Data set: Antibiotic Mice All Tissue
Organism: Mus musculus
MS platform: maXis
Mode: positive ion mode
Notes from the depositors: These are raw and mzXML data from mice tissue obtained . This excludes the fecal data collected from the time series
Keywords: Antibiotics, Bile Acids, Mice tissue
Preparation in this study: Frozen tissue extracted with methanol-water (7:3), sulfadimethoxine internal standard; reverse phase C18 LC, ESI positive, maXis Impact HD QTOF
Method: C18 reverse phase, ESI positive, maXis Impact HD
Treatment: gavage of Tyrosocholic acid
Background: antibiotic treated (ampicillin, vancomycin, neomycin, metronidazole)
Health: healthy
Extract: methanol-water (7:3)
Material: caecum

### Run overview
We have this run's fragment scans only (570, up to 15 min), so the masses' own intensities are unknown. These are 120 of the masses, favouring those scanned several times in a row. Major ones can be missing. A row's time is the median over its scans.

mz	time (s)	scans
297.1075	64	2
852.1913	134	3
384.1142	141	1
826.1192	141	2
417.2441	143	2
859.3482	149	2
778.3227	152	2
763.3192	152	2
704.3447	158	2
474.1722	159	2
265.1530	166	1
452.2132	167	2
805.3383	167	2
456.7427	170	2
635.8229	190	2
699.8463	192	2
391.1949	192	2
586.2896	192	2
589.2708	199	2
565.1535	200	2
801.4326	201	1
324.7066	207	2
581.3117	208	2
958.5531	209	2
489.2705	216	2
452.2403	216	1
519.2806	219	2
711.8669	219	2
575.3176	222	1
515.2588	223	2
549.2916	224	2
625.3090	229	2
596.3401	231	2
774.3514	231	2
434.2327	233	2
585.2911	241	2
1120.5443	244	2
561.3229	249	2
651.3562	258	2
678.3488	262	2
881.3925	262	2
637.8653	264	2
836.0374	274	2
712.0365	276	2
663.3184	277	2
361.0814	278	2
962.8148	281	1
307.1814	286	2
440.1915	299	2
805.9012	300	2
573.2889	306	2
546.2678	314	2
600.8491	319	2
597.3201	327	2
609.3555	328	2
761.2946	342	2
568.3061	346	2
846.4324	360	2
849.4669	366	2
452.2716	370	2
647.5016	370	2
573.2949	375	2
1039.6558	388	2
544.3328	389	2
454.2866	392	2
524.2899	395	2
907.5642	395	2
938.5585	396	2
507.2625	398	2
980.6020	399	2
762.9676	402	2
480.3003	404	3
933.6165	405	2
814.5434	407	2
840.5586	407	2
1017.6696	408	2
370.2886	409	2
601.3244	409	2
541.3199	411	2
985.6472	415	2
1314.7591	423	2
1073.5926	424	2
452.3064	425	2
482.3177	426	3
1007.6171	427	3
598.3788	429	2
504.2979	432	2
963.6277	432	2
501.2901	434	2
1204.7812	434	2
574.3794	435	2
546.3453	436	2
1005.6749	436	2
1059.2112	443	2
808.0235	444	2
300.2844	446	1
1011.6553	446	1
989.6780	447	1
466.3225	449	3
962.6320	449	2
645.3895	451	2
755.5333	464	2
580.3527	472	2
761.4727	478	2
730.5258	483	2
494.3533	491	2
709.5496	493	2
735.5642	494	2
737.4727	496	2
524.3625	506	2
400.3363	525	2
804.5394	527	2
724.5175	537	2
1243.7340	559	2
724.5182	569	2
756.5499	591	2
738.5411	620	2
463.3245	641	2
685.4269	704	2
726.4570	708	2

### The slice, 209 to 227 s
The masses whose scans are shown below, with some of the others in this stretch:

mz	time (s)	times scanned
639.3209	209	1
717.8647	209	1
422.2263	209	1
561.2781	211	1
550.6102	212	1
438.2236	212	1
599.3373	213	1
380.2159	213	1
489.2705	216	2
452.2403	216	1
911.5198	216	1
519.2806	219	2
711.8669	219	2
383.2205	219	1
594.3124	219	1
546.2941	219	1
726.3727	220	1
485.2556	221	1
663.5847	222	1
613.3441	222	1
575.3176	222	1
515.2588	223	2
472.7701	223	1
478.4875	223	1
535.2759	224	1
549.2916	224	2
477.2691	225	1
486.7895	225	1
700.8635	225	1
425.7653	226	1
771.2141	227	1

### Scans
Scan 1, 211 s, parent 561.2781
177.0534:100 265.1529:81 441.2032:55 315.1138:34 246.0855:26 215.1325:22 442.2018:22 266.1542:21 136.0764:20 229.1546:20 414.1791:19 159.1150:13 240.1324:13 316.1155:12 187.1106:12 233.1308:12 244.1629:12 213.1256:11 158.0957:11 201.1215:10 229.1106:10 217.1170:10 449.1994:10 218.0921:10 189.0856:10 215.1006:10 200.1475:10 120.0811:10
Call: Low-mass fragments fit 158.0957 C11H12N+, 136.0764 C8H10NO+, 120.0811 C8H10N+.

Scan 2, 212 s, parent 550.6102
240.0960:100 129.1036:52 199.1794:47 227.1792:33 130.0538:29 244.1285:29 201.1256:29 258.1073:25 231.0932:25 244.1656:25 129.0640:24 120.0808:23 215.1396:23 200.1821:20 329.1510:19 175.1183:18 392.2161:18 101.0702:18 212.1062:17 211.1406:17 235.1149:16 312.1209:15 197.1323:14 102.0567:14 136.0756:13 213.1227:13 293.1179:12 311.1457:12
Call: Low-mass fragments fit 120.0808 C8H10N+, 101.0702 C4H9N2O+.

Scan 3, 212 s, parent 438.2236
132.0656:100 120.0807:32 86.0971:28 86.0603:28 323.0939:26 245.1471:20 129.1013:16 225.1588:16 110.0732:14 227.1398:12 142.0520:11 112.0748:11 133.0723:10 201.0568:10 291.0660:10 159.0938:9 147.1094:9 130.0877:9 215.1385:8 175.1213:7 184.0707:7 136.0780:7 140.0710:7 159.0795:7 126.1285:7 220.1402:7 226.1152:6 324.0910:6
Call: Ion formula probably C21H32N3O7+.
Possible structures for C21H31N3O7 [M+H]+ (probability):
0.12 CC(C)CC(NC(=O)C(N)CC(CO)C(=O)O)C(=O)NC(Cc1ccccc1)C(=O)O (in silico)
0.88 other
Fragment ions:
86.0603 C4H8NO+
86.0971 C5H12N+
112.0748 C6H10NO+
120.0807 C8H10N+
126.1285 C8H16N+
129.1013 C6H13N2O+
132.0656 C5H10NO3+
140.0710 C7H10NO2+
142.0520 C9H6N2+•
159.0795 C11H11O+
175.1213 C11H15N2+
184.0707 C7H10N3O3+
215.1385 C10H19N2O3+
225.1588 C12H21N2O2+
227.1398 C11H19N2O3+

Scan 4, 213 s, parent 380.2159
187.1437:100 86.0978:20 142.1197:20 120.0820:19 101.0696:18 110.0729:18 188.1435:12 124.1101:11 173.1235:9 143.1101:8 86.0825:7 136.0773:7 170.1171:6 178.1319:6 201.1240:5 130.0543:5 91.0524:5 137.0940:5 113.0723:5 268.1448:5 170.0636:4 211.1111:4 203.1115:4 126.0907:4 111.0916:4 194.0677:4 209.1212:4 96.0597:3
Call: Tentatively Thr-Ile-Phe, CCC(C)C(NC(=O)C(N)C(C)O)C(=O)NC(Cc1ccccc1)C(=O)O or a related isomer (C19H29N3O5, [M+H]+). Class: Polypeptides. A better scan would help confirm this.
Possible structures for C19H29N3O5 [M+H]+ (probability):
0.07 Thr-Ile-Phe, CCC(C)C(NC(=O)C(N)C(C)O)C(=O)NC(Cc1ccccc1)C(=O)O
0.04 Ile-Thr-Phe, CCC(C)C(N)C(=O)NC(C(=O)NC(Cc1ccccc1)C(=O)O)C(C)O
0.04 Leu-Thr-Phe, CC(C)CC(N)C(=O)NC(C(=O)NC(Cc1ccccc1)C(=O)O)C(C)O
0.03 Thr-Leu-Phe, CC(C)CC(NC(=O)C(N)C(C)O)C(=O)NC(Cc1ccccc1)C(=O)O
0.82 other
Fragment ions:
101.0696 C4H9N2O+
126.0907 C7H12NO+
170.1171 C9H16NO2+
187.1437 C9H19N2O2+
188.1435 C13H18N+
201.1240 C9H17N2O3+
268.1448 C16H18N3O+

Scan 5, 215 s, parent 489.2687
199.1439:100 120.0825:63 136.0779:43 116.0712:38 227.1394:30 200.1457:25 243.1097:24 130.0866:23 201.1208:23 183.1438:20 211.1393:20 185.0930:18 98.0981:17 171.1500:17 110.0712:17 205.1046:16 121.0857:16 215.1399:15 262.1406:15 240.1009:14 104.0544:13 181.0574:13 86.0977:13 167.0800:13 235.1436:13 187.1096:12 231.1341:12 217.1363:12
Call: Ion formula probably C25H37N4O6+. A better scan would help confirm this.
Fragment ions:
110.0712 C5H8N3+
116.0712 C5H10NO2+
130.0866 C6H12NO2+
167.0800 C8H11N2O2+
171.1500 C9H19N2O+
185.0930 C8H13N2O3+
187.1096 C11H13N3+•
199.1439 C10H19N2O2+
211.1393 C6H19N4O4+
215.1399 C10H19N2O3+
227.1394 C11H19N2O3+
231.1341 C10H19N2O4+
235.1436 C13H19N2O2+
240.1009 C15H14NO2+

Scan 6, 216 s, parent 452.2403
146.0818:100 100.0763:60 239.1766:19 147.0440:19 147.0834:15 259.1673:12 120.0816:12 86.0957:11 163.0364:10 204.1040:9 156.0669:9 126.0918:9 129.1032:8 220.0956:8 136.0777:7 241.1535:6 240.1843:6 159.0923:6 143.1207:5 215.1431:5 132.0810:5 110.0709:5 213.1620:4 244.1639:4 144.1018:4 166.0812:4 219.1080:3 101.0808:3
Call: Low-mass fragments fit 129.1032 C6H13N2O+, 126.0918 C7H12NO+, 120.0816 C8H10N+, 100.0763 C5H10NO+, 86.0957 C5H12N+.

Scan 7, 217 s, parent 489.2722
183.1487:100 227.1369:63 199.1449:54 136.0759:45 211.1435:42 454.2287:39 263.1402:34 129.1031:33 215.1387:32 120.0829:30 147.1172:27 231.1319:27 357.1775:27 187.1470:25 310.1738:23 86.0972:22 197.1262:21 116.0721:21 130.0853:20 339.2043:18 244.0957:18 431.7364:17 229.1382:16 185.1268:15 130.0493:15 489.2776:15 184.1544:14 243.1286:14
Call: Ion formula probably C25H37N4O6+. A better scan would help confirm this.
Fragment ions:
86.0972 C5H12N+
129.1031 C6H13N2O+
130.0493 C5H8NO3+
130.0853 C6H12NO2+
136.0759 C8H10NO+
147.1172 C11H15+
183.1487 C10H19N2O+
185.1268 C9H17N2O2+
187.1470 C14H19+
199.1449 C10H19N2O2+
211.1435 C11H19N2O2+
215.1387 C10H19N2O3+
227.1369 C11H19N2O3+
231.1319 C10H19N2O4+
243.1286 C6H19N4O6+
244.0957 C14H14NO3+
263.1402 C14H19N2O3+
310.1738 C15H24N3O4+

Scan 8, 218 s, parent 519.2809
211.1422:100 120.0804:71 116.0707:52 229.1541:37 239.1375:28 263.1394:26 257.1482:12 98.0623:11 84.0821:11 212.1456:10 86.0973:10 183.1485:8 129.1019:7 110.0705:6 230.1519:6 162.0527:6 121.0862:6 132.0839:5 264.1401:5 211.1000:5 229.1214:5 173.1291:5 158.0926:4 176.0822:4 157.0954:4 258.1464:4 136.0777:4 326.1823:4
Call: Ion C26H39N4O7+, likely [M+H]+ of C26H38N4O7; structure open. Class: Carboxylic acids and derivatives.
Fragment ions:
86.0973 C5H12N+
110.0705 C5H8N3+
116.0707 C5H10NO2+
120.0804 C8H10N+
129.1019 C6H13N2O+
158.0926 C6H12N3O2+
173.1291 C8H17N2O2+
176.0822 C9H10N3O+
183.1485 C10H19N2O+
211.1422 C11H19N2O2+
229.1214 C15H17O2+
229.1541 C11H21N2O3+
239.1375 C12H19N2O3+
257.1482 C12H21N2O4+
263.1394 C14H19N2O3+

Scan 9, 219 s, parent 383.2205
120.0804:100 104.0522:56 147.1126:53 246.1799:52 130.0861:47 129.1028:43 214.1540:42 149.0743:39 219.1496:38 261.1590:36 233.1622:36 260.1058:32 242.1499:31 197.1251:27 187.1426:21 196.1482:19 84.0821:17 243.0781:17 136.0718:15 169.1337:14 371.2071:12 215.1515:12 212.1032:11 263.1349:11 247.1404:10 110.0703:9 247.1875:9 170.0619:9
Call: Low-mass fragments fit 129.1028 C6H13N2O+, 120.0804 C8H10N+.

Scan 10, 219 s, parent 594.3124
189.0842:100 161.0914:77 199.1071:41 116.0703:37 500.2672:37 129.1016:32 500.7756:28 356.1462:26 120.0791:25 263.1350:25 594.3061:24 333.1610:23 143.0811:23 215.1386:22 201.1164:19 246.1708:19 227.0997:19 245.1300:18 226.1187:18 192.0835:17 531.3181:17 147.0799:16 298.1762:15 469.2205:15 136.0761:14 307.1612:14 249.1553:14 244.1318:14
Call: Low-mass fragments fit 161.0914 C6H13N2O3+, 136.0761 C8H10NO+, 116.0703 C5H10NO2+.

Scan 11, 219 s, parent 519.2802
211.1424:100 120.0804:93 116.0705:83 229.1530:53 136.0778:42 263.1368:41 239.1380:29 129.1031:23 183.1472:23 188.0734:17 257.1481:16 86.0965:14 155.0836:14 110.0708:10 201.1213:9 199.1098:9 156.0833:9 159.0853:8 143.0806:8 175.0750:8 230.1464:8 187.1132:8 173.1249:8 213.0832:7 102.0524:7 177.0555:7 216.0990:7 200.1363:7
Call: Ion C26H39N4O7+, likely [M+H]+ of C26H38N4O7; structure open. Class: Carboxylic acids and derivatives.
Fragment ions:
86.0965 C5H12N+
110.0708 C5H8N3+
116.0705 C5H10NO2+
120.0804 C8H10N+
129.1031 C6H13N2O+
143.0806 C6H11N2O2+
175.0750 C11H11O2+
177.0555 C10H9O3+
211.1424 C11H19N2O2+
213.0832 C4H13N4O6+
229.1530 C11H21N2O3+
239.1380 C12H19N2O3+
257.1481 C12H21N2O4+
263.1368 C14H19N2O3+

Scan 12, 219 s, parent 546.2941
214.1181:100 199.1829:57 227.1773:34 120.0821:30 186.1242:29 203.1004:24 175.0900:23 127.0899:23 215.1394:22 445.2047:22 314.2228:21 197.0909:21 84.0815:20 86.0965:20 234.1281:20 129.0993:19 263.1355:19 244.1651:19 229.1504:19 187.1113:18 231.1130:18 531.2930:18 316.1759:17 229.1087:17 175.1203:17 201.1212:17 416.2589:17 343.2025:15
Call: Low-mass fragments fit 86.0965 C5H12N+, 84.0815 C5H10N+.

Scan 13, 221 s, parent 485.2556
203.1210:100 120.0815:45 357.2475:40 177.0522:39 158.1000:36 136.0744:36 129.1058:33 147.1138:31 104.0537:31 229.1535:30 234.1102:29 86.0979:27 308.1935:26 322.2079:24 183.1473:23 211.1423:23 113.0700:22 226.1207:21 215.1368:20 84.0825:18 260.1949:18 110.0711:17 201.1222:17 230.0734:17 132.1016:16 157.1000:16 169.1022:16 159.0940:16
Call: Low-mass fragments fit 120.0815 C8H10N+.

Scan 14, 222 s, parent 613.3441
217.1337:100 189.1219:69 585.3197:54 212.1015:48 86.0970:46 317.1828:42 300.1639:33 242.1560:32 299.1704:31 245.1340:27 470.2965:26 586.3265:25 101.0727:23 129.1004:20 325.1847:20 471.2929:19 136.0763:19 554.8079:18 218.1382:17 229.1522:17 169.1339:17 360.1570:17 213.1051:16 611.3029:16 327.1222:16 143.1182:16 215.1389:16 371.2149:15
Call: Low-mass fragments fit 169.1339 C9H17N2O+, 143.1182 C7H15N2O+, 136.0763 C8H10NO+, 86.0970 C5H12N+.

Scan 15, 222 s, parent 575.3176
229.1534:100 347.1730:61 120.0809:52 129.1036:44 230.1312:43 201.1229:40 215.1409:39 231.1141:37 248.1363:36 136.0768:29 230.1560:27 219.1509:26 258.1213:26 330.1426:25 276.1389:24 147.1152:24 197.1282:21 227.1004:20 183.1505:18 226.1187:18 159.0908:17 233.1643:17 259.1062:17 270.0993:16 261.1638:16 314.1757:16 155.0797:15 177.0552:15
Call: Low-mass fragments fit 120.0809 C8H10N+.

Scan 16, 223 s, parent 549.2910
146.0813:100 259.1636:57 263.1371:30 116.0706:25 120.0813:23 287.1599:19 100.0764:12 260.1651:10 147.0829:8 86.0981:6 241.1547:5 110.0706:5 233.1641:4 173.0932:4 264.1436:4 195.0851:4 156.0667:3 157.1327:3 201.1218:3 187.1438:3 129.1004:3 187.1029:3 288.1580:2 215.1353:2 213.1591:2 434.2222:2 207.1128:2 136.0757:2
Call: Ion formula probably C27H41N4O8+.
Fragment ions:
100.0764 C5H10NO+
110.0706 C5H8N3+
116.0706 C5H10NO2+
120.0813 C8H10N+
146.0813 C6H12NO3+
233.1641 C14H21N2O+
241.1547 C12H21N2O3+
259.1636 C12H23N2O4+
263.1371 C14H19N2O3+
287.1599 C13H23N2O5+

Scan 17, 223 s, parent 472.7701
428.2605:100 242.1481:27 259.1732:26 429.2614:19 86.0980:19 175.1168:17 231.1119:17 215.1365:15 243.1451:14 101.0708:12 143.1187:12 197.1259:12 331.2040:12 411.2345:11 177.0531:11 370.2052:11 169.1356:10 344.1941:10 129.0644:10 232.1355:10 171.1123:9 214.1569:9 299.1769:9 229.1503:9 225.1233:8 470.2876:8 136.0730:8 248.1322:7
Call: Low-mass fragments fit 143.1187 C7H15N2O+, 101.0708 C4H9N2O+.

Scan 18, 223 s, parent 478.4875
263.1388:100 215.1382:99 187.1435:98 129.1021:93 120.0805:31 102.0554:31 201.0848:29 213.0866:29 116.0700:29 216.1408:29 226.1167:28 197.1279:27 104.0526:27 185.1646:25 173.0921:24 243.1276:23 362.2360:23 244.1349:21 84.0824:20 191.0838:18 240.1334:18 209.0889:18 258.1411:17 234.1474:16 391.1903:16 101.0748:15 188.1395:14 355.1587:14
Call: Low-mass fragments fit 120.0805 C8H10N+, 116.0700 C5H10NO2+, 102.0554 C4H8NO2+.

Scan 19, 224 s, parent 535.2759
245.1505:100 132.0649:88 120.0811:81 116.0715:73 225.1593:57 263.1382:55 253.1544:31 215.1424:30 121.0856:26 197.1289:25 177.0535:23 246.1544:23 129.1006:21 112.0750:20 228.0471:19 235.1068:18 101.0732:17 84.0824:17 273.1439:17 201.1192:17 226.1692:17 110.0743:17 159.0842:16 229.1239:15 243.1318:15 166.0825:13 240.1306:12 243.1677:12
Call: Ion C26H39N4O8+, likely [M+H]+ of C26H38N4O8; structure open. Class: Polypeptides. A better scan would help confirm this.
Fragment ions:
112.0750 C6H10NO+
116.0715 C5H10NO2+
120.0811 C8H10N+
132.0649 C5H10NO3+
166.0825 C4H12N3O4+
177.0535 C10H9O3+
197.1289 C10H17N2O2+
215.1424 C15H19O+
225.1593 C12H21N2O2+
228.0471 C4H10N3O8+
235.1068 C12H15N2O3+
243.1318 C11H19N2O4+
245.1505 C11H21N2O4+
253.1544 C13H21N2O3+
263.1382 C14H19N2O3+
273.1439 C12H21N2O5+

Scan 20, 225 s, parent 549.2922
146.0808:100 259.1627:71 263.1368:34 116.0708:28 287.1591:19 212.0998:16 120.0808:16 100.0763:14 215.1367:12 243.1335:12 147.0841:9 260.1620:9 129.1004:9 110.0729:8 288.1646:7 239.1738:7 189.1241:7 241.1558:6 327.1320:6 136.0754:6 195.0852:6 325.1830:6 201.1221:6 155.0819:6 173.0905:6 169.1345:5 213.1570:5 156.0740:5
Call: Ion formula probably C27H41N4O8+.
Fragment ions:
100.0763 C5H10NO+
116.0708 C5H10NO2+
120.0808 C8H10N+
136.0754 C8H10NO+
146.0808 C6H12NO3+
155.0819 C7H11N2O2+
173.0905 C7H13N2O3+
189.1241 C8H17N2O3+
195.0852 C7H15O6+
201.1221 C9H17N2O3+
239.1738 C13H23N2O2+
241.1558 C12H21N2O3+
243.1335 C11H19N2O4+
259.1627 C12H23N2O4+
263.1368 C14H19N2O3+
287.1591 C13H23N2O5+
327.1320 C18H19N2O4+

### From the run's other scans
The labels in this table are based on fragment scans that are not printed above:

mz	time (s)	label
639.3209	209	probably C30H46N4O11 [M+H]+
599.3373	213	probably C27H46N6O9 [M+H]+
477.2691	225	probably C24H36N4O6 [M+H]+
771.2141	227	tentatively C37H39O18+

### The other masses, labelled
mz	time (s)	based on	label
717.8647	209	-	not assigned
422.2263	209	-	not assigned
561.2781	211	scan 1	not assigned
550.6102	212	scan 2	not assigned
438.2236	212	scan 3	tentatively C21H32N3O7+
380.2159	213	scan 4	tentatively Thr-Ile-Phe or an isomer, C19H29N3O5 [M+H]+
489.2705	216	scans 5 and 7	tentatively C25H37N4O6+
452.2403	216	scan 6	not assigned
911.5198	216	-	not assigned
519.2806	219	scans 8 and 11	probably C26H38N4O7 [M+H]+
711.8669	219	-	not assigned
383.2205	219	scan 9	not assigned
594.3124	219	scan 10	not assigned
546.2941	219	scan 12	not assigned
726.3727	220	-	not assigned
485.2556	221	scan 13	not assigned
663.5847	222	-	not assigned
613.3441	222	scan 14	not assigned
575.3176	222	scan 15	not assigned
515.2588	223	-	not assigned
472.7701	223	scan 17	not assigned
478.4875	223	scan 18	not assigned
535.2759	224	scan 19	probably C26H38N4O8 [M+H]+
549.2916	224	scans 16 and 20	tentatively C27H41N4O8+
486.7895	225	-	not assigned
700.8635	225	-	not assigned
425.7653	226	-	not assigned